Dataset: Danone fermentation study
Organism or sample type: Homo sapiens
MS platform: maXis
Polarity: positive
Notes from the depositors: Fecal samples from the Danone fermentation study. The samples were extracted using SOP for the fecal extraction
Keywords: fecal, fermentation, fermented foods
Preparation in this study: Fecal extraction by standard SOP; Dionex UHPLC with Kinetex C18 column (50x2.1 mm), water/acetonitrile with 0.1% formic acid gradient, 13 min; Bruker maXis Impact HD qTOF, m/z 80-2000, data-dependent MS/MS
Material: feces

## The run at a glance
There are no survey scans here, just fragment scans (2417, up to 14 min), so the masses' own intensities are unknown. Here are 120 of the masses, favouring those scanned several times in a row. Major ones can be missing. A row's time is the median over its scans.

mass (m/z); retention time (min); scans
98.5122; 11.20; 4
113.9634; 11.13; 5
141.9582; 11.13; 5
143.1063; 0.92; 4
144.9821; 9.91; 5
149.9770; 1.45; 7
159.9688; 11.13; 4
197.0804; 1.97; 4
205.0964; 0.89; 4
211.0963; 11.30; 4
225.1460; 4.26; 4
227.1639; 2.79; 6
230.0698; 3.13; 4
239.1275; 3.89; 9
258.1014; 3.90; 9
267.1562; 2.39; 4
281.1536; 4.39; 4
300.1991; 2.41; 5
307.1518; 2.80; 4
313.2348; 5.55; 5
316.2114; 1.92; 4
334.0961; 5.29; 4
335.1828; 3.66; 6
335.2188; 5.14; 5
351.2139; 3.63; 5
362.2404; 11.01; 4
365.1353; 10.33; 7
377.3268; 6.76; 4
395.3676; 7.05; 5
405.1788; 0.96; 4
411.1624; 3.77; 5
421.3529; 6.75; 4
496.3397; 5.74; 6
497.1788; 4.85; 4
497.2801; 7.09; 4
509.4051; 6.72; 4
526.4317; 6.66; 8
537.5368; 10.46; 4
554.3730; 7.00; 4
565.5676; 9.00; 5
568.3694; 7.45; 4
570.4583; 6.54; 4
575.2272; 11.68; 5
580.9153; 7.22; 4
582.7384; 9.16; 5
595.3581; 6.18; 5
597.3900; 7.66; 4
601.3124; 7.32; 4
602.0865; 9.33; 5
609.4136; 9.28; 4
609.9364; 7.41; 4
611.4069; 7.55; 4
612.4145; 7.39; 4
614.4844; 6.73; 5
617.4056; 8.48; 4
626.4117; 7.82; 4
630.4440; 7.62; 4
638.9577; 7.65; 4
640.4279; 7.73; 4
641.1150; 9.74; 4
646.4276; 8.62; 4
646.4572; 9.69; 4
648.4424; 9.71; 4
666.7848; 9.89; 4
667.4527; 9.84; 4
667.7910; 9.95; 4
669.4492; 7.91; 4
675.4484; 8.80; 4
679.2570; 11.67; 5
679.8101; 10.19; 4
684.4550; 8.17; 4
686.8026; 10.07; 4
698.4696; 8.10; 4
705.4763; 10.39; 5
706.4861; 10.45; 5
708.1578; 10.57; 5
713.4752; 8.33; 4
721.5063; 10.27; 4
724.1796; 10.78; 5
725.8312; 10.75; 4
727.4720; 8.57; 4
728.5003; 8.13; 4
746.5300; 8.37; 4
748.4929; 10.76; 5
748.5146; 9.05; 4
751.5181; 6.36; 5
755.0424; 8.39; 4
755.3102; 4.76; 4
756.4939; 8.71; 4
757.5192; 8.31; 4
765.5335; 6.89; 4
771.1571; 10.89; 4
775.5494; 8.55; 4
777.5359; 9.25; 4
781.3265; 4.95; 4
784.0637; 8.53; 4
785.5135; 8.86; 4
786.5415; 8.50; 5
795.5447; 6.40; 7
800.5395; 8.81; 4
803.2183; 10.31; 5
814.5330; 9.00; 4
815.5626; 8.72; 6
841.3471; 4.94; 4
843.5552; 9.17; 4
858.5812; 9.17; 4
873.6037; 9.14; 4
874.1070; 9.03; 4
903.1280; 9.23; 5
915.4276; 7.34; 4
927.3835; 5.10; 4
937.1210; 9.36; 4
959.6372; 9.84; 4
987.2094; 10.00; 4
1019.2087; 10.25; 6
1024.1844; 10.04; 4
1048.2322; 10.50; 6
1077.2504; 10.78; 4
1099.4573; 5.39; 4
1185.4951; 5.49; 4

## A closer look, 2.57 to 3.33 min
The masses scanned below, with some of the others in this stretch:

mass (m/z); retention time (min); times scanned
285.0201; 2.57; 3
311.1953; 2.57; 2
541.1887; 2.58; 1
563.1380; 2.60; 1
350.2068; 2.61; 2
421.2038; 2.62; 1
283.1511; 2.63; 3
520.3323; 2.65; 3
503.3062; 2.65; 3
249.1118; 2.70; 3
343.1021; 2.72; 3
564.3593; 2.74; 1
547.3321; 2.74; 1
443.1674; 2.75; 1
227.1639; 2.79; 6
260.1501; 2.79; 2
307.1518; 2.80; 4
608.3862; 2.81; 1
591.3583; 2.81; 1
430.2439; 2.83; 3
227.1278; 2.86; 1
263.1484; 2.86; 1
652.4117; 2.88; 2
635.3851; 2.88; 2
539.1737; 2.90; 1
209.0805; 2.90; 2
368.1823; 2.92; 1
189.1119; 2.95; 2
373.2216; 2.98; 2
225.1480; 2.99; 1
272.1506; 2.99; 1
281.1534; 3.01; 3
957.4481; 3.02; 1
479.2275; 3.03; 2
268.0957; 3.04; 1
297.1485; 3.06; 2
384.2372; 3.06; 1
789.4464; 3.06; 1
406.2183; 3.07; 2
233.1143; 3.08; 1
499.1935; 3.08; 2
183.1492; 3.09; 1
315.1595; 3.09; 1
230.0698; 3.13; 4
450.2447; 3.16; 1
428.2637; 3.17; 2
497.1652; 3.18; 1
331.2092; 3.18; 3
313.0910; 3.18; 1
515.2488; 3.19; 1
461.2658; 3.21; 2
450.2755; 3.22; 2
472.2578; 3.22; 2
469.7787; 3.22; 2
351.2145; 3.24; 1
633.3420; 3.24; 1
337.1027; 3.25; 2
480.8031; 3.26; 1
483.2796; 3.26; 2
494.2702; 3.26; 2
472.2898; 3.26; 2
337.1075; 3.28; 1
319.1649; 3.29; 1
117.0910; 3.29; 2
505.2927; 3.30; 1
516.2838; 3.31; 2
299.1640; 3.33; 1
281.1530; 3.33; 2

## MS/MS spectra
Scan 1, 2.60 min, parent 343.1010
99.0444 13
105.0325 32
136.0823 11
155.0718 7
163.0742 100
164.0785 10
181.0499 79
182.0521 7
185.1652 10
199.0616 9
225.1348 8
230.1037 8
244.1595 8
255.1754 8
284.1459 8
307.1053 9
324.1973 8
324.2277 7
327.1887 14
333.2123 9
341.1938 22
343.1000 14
C15H19O9+; most likely C15H20O10 as [M+H-H2O]+. No structure assigned. A better scan would help confirm this.
Candidates for C15H20O10 [M+H-H2O]+, with the chance of each: COc1cc(C(=O)OCC2OC(O)C(O)C(O)C2O)cc(OC)c1O (24%); Benzoic acid + 1O, 2MeO, O-Hex, COc1cc(C(=O)OC2OC(CO)C(O)C(O)C2O)cc(OC)c1O (7%); COc1cc(C(=O)OC2C(O)OC(CO)C(O)C2O)cc(OC)c1O (4%); COc1cc(C(=O)OC2C(O)C(O)OC(CO)C2O)cc(OC)c1O (in silico) (3%); something else (62%)
Assigned peaks: m/z 343.1000 precursor; m/z 181.0499 C9H9O4+; m/z 163.0742 C10H11O2+; m/z 105.0325 C7H5O+; m/z 99.0444 C5H7O2+

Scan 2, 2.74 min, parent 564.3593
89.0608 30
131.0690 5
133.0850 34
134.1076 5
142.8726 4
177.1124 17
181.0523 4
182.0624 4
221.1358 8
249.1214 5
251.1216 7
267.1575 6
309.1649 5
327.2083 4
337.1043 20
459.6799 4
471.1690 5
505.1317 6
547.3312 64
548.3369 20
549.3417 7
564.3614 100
[M+NH4]+ of C24H50O13, probably dodecaethylene glycol, OCCOCCOCCOCCOCCOCCOCCOCCOCCOCCOCCOCCO. Class: Organooxygen compounds.
Candidates for C24H50O13 [M+NH4]+, with the chance of each: dodecaethylene glycol, OCCOCCOCCOCCOCCOCCOCCOCCOCCOCCOCCOCCO (72%); something else (28%)
Assigned peaks: m/z 564.3614 precursor; m/z 547.3312 C24H51O13+; m/z 267.1575 C15H23O4+; m/z 177.1124 C8H17O4+; m/z 133.0850 C6H13O3+

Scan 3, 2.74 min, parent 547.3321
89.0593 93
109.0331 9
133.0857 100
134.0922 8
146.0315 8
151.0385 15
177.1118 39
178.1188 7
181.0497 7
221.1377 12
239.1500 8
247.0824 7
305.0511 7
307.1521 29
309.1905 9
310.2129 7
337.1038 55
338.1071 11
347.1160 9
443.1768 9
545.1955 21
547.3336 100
Comes out with scan 2, and together they fit one molecule, C24H50O13, as [M+NH4]+ there and [M+H]+ here. [M+H]+ of C24H50O13, probably dodecaethylene glycol, OCCOCCOCCOCCOCCOCCOCCOCCOCCOCCOCCOCCO. Class: Organooxygen compounds.
Candidates for C24H50O13 [M+H]+, with the chance of each: dodecaethylene glycol, OCCOCCOCCOCCOCCOCCOCCOCCOCCOCCOCCOCCO (72%); something else (28%)
Assigned peaks: m/z 547.3336 precursor; m/z 347.1160 C11H23O12+; m/z 309.1905 C14H29O7+; m/z 247.0824 C10H15O7+; m/z 239.1500 C10H23O6+; m/z 221.1377 C10H21O5+; m/z 181.0497 C9H9O4+; m/z 177.1118 C8H17O4+; m/z 151.0385 C8H7O3+; m/z 133.0857 C6H13O3+; m/z 89.0593 C4H9O2+

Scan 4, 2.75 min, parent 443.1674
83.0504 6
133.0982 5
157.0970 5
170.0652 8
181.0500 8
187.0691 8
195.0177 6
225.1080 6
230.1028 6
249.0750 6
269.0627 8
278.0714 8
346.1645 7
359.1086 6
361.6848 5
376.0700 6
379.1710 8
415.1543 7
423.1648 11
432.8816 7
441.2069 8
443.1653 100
Best ion formula, uncertain: C22H28NaO8+. A better scan would help confirm this.

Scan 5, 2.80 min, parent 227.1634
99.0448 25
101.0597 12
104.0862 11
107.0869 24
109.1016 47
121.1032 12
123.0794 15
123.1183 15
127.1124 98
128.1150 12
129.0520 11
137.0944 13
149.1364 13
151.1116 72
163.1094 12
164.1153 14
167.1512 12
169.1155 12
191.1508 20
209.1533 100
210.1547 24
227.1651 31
The ion is C13H23O3+.
Assigned peaks: m/z 227.1651 precursor; m/z 209.1533 C13H21O2+; m/z 151.1116 C10H15O+; m/z 127.1124 C8H15O+; m/z 123.0794 C8H11O+; m/z 109.1016 C8H13+; m/z 101.0597 C5H9O2+; m/z 99.0448 C5H7O2+

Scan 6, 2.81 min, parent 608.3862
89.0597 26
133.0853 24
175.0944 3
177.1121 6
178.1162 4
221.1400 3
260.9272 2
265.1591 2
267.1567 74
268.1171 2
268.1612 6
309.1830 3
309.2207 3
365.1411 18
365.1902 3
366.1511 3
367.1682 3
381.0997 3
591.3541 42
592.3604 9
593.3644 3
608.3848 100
The ion is C26H58NO14+.

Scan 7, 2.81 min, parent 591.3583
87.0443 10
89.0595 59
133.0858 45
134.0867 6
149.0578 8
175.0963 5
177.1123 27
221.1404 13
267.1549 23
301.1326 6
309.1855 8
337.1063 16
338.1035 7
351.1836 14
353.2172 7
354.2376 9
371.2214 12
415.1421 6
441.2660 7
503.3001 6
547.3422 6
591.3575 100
[M+H]+ of C26H54O14, probably HO-PEG13-OH, OCCOCCOCCOCCOCCOCCOCCOCCOCCOCCOCCOCCOCCO. Class: Organooxygen compounds.
Candidates for C26H54O14 [M+H]+, with the chance of each: HO-PEG13-OH, OCCOCCOCCOCCOCCOCCOCCOCCOCCOCCOCCOCCOCCO (83%); something else (17%)
Assigned peaks: m/z 591.3575 precursor; m/z 353.2172 C16H33O8+; m/z 309.1855 C21H25O2+; m/z 177.1123 C8H17O4+; m/z 175.0963 C8H15O4+; m/z 133.0858 C6H13O3+; m/z 89.0595 C4H9O2+; m/z 87.0443 C4H7O2+

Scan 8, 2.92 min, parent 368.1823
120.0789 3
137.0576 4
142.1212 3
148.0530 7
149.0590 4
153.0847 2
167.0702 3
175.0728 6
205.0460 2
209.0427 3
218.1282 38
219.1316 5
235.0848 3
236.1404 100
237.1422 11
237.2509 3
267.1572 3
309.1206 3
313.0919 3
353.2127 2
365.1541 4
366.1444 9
C17H26N3O6+; most likely C17H25N3O6 as [M+H]+. No structure assigned.
Candidates for C17H25N3O6 [M+H]+, with the chance of each: CCCCCC(O)c1cnc2ccn(C3OC(CO)C(O)C3O)c(=O)n12 (in silico) (15%); something else (85%)
Assigned peaks: m/z 218.1282 C12H16N3O+; m/z 149.0590 C9H9O2+

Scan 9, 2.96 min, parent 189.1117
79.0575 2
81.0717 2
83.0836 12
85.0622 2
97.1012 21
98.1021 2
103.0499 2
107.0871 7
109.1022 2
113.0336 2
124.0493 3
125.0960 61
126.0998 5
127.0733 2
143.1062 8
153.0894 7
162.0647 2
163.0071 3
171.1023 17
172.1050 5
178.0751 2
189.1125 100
C9H17O4+; most likely C9H16O4 as [M+H]+. No structure assigned. A better scan would help confirm this.
Candidates for C9H16O4 [M+H]+, with the chance of each: Azelaic acid, O=C(O)CCCCCCCC(=O)O (36%); something else (64%)
Assigned peaks: m/z 189.1125 precursor; m/z 171.1023 C9H15O3+; m/z 143.1062 C8H15O2+; m/z 125.0960 C8H13O+; m/z 97.1012 C7H13+

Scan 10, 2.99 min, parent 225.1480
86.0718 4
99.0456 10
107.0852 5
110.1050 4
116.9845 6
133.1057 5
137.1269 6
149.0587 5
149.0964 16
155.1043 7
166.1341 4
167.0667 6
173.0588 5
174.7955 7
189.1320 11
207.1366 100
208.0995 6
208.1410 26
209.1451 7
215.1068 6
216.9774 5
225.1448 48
C13H21O3+; most likely C13H20O3 as [M+H]+. No structure assigned.
Assigned peaks: m/z 207.1366 C13H19O2+; m/z 149.0964 C10H13O+; m/z 107.0852 C8H11+

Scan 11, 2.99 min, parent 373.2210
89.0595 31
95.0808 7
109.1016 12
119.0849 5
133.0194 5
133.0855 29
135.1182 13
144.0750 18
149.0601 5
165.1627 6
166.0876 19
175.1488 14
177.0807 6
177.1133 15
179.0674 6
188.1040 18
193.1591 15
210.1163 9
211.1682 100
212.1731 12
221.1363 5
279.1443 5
C19H33O7+; most likely C19H32O7 as [M+H]+. No structure assigned.
Assigned peaks: m/z 279.1443 C12H23O7+; m/z 211.1682 C13H23O2+; m/z 193.1591 C13H21O+; m/z 175.1488 C13H19+; m/z 165.1627 C12H21+; m/z 149.0601 C9H9O2+; m/z 133.0855 C6H13O3+; m/z 119.0849 C9H11+; m/z 109.1016 C8H13+; m/z 89.0595 C4H9O2+

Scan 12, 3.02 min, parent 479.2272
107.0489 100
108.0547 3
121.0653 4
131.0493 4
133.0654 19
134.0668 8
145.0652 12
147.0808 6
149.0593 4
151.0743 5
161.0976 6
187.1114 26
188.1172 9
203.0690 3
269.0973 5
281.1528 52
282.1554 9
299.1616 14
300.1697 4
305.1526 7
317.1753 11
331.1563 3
Tentatively OCC1OC(OC(CCc2ccc(O)cc2)CC(O)CCc2ccc(O)cc2)C(O)C(O)C1O or a related isomer (C25H34O9, [M+H]+).
Candidates for C25H34O9 [M+H]+, with the chance of each: OCC1OC(OC(CCc2ccc(O)cc2)CC(O)CCc2ccc(O)cc2)C(O)C(O)C1O (32%); OCC1OC(OC(CCc2ccc(O)cc2)C(O)CCCc2ccc(O)cc2)C(O)C(O)C1O (4%); something else (64%)
Assigned peaks: m/z 317.1753 C19H25O4+; m/z 281.1528 C19H21O2+; m/z 187.1114 C13H15O+; m/z 151.0743 C9H11O2+; m/z 147.0808 C10H11O+; m/z 145.0652 C10H9O+; m/z 133.0654 C9H9O+; m/z 131.0493 C9H7O+; m/z 121.0653 C8H9O+; m/z 107.0489 C7H7O+

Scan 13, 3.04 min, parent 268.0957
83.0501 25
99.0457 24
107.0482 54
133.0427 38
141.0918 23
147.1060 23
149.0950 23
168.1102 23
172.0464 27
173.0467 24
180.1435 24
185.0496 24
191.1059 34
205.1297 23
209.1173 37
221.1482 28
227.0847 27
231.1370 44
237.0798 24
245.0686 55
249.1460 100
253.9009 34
Best ion formula, uncertain: C16H14NO3+. A better scan would help confirm this.

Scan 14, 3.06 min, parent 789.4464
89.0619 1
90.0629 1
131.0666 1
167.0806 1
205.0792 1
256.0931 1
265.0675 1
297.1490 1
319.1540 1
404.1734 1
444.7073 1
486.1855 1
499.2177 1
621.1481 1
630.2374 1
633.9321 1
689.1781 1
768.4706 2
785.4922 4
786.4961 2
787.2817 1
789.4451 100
Best ion formula, uncertain: C34H70NaO18+. This ion alone may not settle the call.

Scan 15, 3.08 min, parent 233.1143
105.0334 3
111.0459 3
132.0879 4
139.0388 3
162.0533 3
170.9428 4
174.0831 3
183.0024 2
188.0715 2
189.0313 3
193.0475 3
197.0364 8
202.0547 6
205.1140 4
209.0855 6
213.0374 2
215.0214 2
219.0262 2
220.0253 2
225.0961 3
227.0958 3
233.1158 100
Best ion formula, uncertain: C12H18NaO3+. A better scan would help confirm this.

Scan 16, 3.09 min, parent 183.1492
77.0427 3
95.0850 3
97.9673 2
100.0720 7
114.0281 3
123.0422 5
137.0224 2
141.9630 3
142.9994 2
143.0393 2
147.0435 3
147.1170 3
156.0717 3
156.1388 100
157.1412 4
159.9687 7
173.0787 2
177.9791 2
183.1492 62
C10H19N2O+; most likely C10H18N2O as [M+H]+. No structure assigned. A better scan would help confirm this.
Assigned peaks: m/z 183.1492 precursor; m/z 156.1388 C9H18NO+

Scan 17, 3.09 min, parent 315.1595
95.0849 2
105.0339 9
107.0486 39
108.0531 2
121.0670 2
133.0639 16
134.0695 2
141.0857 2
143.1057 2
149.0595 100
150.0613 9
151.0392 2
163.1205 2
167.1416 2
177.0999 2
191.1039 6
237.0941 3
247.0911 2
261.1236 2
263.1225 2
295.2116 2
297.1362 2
Likely Platyphyllonol, O=C(CCc1ccc(O)cc1)CC(O)CCc1ccc(O)cc1 or a close isomer (C19H22O4, [M+H]+).
Candidates for C19H22O4 [M+H]+, with the chance of each: Platyphyllonol, O=C(CCc1ccc(O)cc1)CC(O)CCc1ccc(O)cc1 (35%); something else (65%)
Assigned peaks: m/z 149.0595 C9H9O2+; m/z 133.0639 C9H9O+; m/z 107.0486 C7H7O+; m/z 105.0339 C7H5O+

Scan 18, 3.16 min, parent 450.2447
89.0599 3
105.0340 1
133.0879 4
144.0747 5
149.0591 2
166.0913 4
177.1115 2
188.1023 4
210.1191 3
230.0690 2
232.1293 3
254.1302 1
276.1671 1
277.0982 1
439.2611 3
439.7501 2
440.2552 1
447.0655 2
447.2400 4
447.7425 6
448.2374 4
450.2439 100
Best ion formula, uncertain: C22H37NNaO7+. This ion alone may not settle the call.

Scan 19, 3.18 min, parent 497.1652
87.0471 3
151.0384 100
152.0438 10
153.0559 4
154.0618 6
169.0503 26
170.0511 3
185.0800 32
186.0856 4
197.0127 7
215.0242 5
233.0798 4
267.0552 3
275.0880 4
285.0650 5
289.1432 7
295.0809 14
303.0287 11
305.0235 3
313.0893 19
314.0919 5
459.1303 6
C23H29O12+; most likely C23H28O12 as [M+H]+. No structure assigned.
Candidates for C23H28O12 [M+H]+, with the chance of each: COc1cc(C(=O)OCC2OC(Oc3cc(OC)c(OC)c(OC)c3)C(O)C(O)C2O)ccc1O (52%); something else (48%)
Assigned peaks: m/z 295.0809 C14H15O7+; m/z 289.1432 C17H21O4+; m/z 233.0798 C13H13O4+; m/z 185.0800 C9H13O4+; m/z 169.0503 C8H9O4+; m/z 151.0384 C8H7O3+

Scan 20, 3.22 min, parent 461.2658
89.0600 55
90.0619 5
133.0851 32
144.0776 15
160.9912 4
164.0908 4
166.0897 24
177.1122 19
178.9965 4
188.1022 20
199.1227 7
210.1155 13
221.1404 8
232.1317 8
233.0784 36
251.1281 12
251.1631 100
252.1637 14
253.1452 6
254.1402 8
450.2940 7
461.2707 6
Best ion formula, uncertain: C25H37N2O6+. A better scan would help confirm this.
Assigned peaks: m/z 251.1631 C15H23O3+; m/z 251.1281 C14H19O4+; m/z 232.1317 C14H18NO2+; m/z 210.1155 C14H14N2+•; m/z 199.1227 C13H15N2+; m/z 164.0908 C6H14NO4+

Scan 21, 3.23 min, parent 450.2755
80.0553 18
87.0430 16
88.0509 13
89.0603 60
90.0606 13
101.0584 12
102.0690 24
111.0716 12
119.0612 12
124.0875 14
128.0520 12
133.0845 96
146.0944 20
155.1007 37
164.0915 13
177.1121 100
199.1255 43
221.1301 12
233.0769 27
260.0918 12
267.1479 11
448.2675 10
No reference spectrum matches. No formula scored well. By mass alone: 89.0603 C4H9O2+.

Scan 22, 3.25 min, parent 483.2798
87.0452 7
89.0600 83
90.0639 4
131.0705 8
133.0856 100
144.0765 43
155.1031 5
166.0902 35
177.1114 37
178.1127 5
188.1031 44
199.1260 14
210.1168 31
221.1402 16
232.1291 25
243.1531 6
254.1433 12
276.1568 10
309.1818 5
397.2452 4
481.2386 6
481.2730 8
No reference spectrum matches. No formula scored well. By mass alone: 144.0765 C5H10N3O2+, 131.0705 C6H11O3+, 89.0600 C4H9O2+.

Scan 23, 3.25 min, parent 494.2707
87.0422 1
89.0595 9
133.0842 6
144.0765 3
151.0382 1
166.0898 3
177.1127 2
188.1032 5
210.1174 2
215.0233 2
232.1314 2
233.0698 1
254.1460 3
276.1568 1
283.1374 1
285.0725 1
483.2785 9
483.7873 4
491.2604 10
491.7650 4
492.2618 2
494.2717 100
Best ion formula, uncertain: C24H41NNaO8+. This ion alone may not settle the call.

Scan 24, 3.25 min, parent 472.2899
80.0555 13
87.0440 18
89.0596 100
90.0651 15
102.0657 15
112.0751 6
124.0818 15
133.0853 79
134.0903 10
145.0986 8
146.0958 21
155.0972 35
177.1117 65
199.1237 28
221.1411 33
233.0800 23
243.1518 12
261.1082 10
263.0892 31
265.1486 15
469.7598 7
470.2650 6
The ion is C24H42NO8+. A better scan would help confirm this.
Assigned peaks: m/z 233.0800 C13H13O4+; m/z 221.1411 C13H19NO2+•; m/z 177.1117 C8H17O4+; m/z 146.0958 C10H12N+; m/z 133.0853 C6H13O3+; m/z 112.0751 C6H10NO+; m/z 89.0596 C4H9O2+; m/z 87.0440 C4H7O2+

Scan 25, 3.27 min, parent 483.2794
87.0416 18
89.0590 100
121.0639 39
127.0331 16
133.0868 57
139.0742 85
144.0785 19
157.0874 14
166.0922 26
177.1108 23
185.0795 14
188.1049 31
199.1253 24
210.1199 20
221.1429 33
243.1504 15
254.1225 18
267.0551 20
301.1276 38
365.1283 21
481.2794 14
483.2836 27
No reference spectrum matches. No formula scored well. By mass alone: 89.0590 C4H9O2+.

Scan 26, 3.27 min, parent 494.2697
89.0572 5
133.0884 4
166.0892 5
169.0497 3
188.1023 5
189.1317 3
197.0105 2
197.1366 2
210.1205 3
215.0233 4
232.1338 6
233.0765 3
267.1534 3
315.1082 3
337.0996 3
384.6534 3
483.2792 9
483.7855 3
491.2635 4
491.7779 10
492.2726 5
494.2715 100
Best ion formula, uncertain: C24H41NNaO8+. This ion alone may not settle the call.

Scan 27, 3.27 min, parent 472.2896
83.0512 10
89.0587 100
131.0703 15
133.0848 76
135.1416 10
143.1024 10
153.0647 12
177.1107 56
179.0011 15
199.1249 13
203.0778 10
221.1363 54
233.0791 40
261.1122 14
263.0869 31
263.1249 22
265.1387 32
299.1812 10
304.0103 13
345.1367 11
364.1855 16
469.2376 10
The ion is C24H42NO8+. A better scan would help confirm this.

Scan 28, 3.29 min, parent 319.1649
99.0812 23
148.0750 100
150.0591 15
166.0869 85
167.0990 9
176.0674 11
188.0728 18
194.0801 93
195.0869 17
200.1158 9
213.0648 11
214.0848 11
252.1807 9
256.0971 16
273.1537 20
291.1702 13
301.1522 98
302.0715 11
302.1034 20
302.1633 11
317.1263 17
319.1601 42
C17H23N2O4+; most likely C17H22N2O4 as [M+H]+. No structure assigned.
Candidates for C17H22N2O4 [M+H]+, with the chance of each: CCc1c(Cc2[nH]c(C(=O)O)c(C)c2CC)[nH]c(C(=O)O)c1C (14%); something else (86%)
Assigned peaks: m/z 302.1633 C17H22N2O3+•; m/z 291.1702 C16H23N2O3+; m/z 256.0971 C15H14NO3+; m/z 214.0848 C13H12NO2+; m/z 194.0801 C10H12NO3+; m/z 166.0869 C9H12NO2+; m/z 148.0750 C9H10NO+; m/z 99.0812 C6H11O+

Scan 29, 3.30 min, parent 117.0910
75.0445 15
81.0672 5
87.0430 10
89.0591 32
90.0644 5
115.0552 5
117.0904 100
C6H13O2+; most likely C6H12O2 as [M+H]+. No structure assigned. A better scan would help confirm this.
Candidates for C6H12O2 [M+H]+, with the chance of each: Butyl acetate, CCCCOC(C)=O (31%); ethyl butanoate, CCCC(=O)OCC (18%); Ethyl isobutyrate, CCOC(=O)C(C)C (8%); something else (43%)
Assigned peaks: m/z 117.0904 precursor; m/z 89.0591 C4H9O2+; m/z 87.0430 C4H7O2+; m/z 75.0445 C3H7O2+

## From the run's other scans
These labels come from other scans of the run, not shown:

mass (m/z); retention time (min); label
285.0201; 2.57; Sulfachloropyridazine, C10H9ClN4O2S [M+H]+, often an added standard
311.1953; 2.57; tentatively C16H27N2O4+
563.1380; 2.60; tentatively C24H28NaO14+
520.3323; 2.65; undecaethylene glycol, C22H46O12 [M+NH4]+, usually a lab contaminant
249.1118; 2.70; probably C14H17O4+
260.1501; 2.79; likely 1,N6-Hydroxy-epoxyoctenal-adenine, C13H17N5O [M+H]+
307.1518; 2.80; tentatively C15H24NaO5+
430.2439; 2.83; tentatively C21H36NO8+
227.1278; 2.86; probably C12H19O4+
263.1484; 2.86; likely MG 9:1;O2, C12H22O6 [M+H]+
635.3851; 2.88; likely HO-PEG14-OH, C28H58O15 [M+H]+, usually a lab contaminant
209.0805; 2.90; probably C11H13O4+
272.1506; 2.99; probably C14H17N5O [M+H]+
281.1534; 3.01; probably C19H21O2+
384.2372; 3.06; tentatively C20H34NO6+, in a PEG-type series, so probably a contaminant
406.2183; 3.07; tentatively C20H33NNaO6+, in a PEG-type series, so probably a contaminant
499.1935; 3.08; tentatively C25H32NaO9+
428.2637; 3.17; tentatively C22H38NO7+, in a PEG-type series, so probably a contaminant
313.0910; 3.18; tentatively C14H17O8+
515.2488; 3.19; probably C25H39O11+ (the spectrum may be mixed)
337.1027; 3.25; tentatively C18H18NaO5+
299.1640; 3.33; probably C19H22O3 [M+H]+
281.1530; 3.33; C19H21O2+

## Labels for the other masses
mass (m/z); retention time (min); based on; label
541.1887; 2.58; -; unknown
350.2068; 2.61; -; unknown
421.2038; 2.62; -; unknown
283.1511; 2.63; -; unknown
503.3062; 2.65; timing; probably [M+H]+ of the molecule that gives 520.3323 (undecaethylene glycol), usually a lab contaminant
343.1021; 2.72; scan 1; probably C15H20O10 [M+H-H2O]+
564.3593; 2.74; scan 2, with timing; probably [M+NH4]+ of the molecule that gives 547.3321 (likely dodecaethylene glycol), usually a lab contaminant
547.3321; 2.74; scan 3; likely dodecaethylene glycol, C24H50O13 [M+H]+, usually a lab contaminant
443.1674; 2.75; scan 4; tentatively C22H28NaO8+
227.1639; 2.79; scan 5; C13H23O3+
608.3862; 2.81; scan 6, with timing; probably [M+NH4]+ of the molecule that gives 591.3583 (likely HO-PEG13-OH), usually a lab contaminant
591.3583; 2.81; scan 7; likely HO-PEG13-OH, C26H54O14 [M+H]+, usually a lab contaminant
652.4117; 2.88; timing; probably [M+NH4]+ of the molecule that gives 635.3851 (likely HO-PEG14-OH), usually a lab contaminant
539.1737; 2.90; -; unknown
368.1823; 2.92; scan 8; probably C17H25N3O6 [M+H]+
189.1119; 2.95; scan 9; probably C9H16O4 [M+H]+
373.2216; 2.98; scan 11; probably C19H32O7 [M+H]+
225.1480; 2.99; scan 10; probably C13H20O3 [M+H]+
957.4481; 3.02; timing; probably [2M+H]+ of the molecule that gives 479.2275 (C25H34O9)
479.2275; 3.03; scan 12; tentatively OCC1OC(OC(CCc2ccc(O)cc2)CC(O)CCc2ccc(O)cc2)C(O)C(O)C1O or an isomer, C25H34O9 [M+H]+
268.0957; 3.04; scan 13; tentatively C16H14NO3+
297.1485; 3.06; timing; probably [M+H-H2O]+ of the molecule that gives 315.1595 (likely Platyphyllonol or an isomer)
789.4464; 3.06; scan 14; tentatively C34H70NaO18+
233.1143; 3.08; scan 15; tentatively C12H18NaO3+
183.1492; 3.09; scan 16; probably C10H18N2O [M+H]+
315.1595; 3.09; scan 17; likely Platyphyllonol or an isomer, C19H22O4 [M+H]+
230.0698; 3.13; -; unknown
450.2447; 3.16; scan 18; tentatively C22H37NNaO7+, in a PEG-type series, so probably a contaminant
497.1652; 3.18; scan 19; probably C23H28O12 [M+H]+
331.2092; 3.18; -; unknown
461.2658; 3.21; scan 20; tentatively C25H37N2O6+
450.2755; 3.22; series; likely an ethoxylated polymer, in a series with steps of C2H4O
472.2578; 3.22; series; likely an ethoxylated polymer, in a series with steps of C2H4O
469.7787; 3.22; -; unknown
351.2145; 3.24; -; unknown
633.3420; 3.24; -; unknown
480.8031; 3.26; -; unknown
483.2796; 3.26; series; likely an ethoxylated polymer, in a series with steps of C2H4O
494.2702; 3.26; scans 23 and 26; tentatively C24H41NNaO8+, in a PEG-type series, so probably a contaminant
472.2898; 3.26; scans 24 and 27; probably C24H42NO8+, in a PEG-type series, so probably a contaminant
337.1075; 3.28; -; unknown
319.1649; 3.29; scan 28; probably C17H22N2O4 [M+H]+
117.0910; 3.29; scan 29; probably C6H12O2 [M+H]+
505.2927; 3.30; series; likely an ethoxylated polymer, in a series with steps of C2H4O
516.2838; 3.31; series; likely an ethoxylated polymer, in a series with steps of C2H4O

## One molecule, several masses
- At 2.65 min, 2 masses probably come from one molecule, undecaethylene glycol (C22H46O12), usually a lab contaminant: 520.3323 [M+NH4]+ and 503.3062 [M+H]+.
- At 2.74 min, 2 masses probably come from one molecule, likely dodecaethylene glycol (C24H50O13), usually a lab contaminant: 547.3321 [M+H]+ and 564.3593 [M+NH4]+.
- At 2.81 min, 2 masses probably come from one molecule, likely HO-PEG13-OH (C26H54O14), usually a lab contaminant: 591.3583 [M+H]+ and 608.3862 [M+NH4]+.
- At 2.88 min, 2 masses probably come from one molecule, likely HO-PEG14-OH (C28H58O15), usually a lab contaminant: 635.3851 [M+H]+ and 652.4117 [M+NH4]+.
- At 3.03 min, 2 masses probably come from one molecule, tentatively OCC1OC(OC(CCc2ccc(O)cc2)CC(O)CCc2ccc(O)cc2)C(O)C(O)C1O or an isomer (C25H34O9): 479.2275 [M+H]+ and 957.4481 [2M+H]+.
- At 3.09 min, 2 masses probably come from one molecule, likely Platyphyllonol or an isomer (C19H22O4): 315.1595 [M+H]+ and 297.1485 [M+H-H2O]+.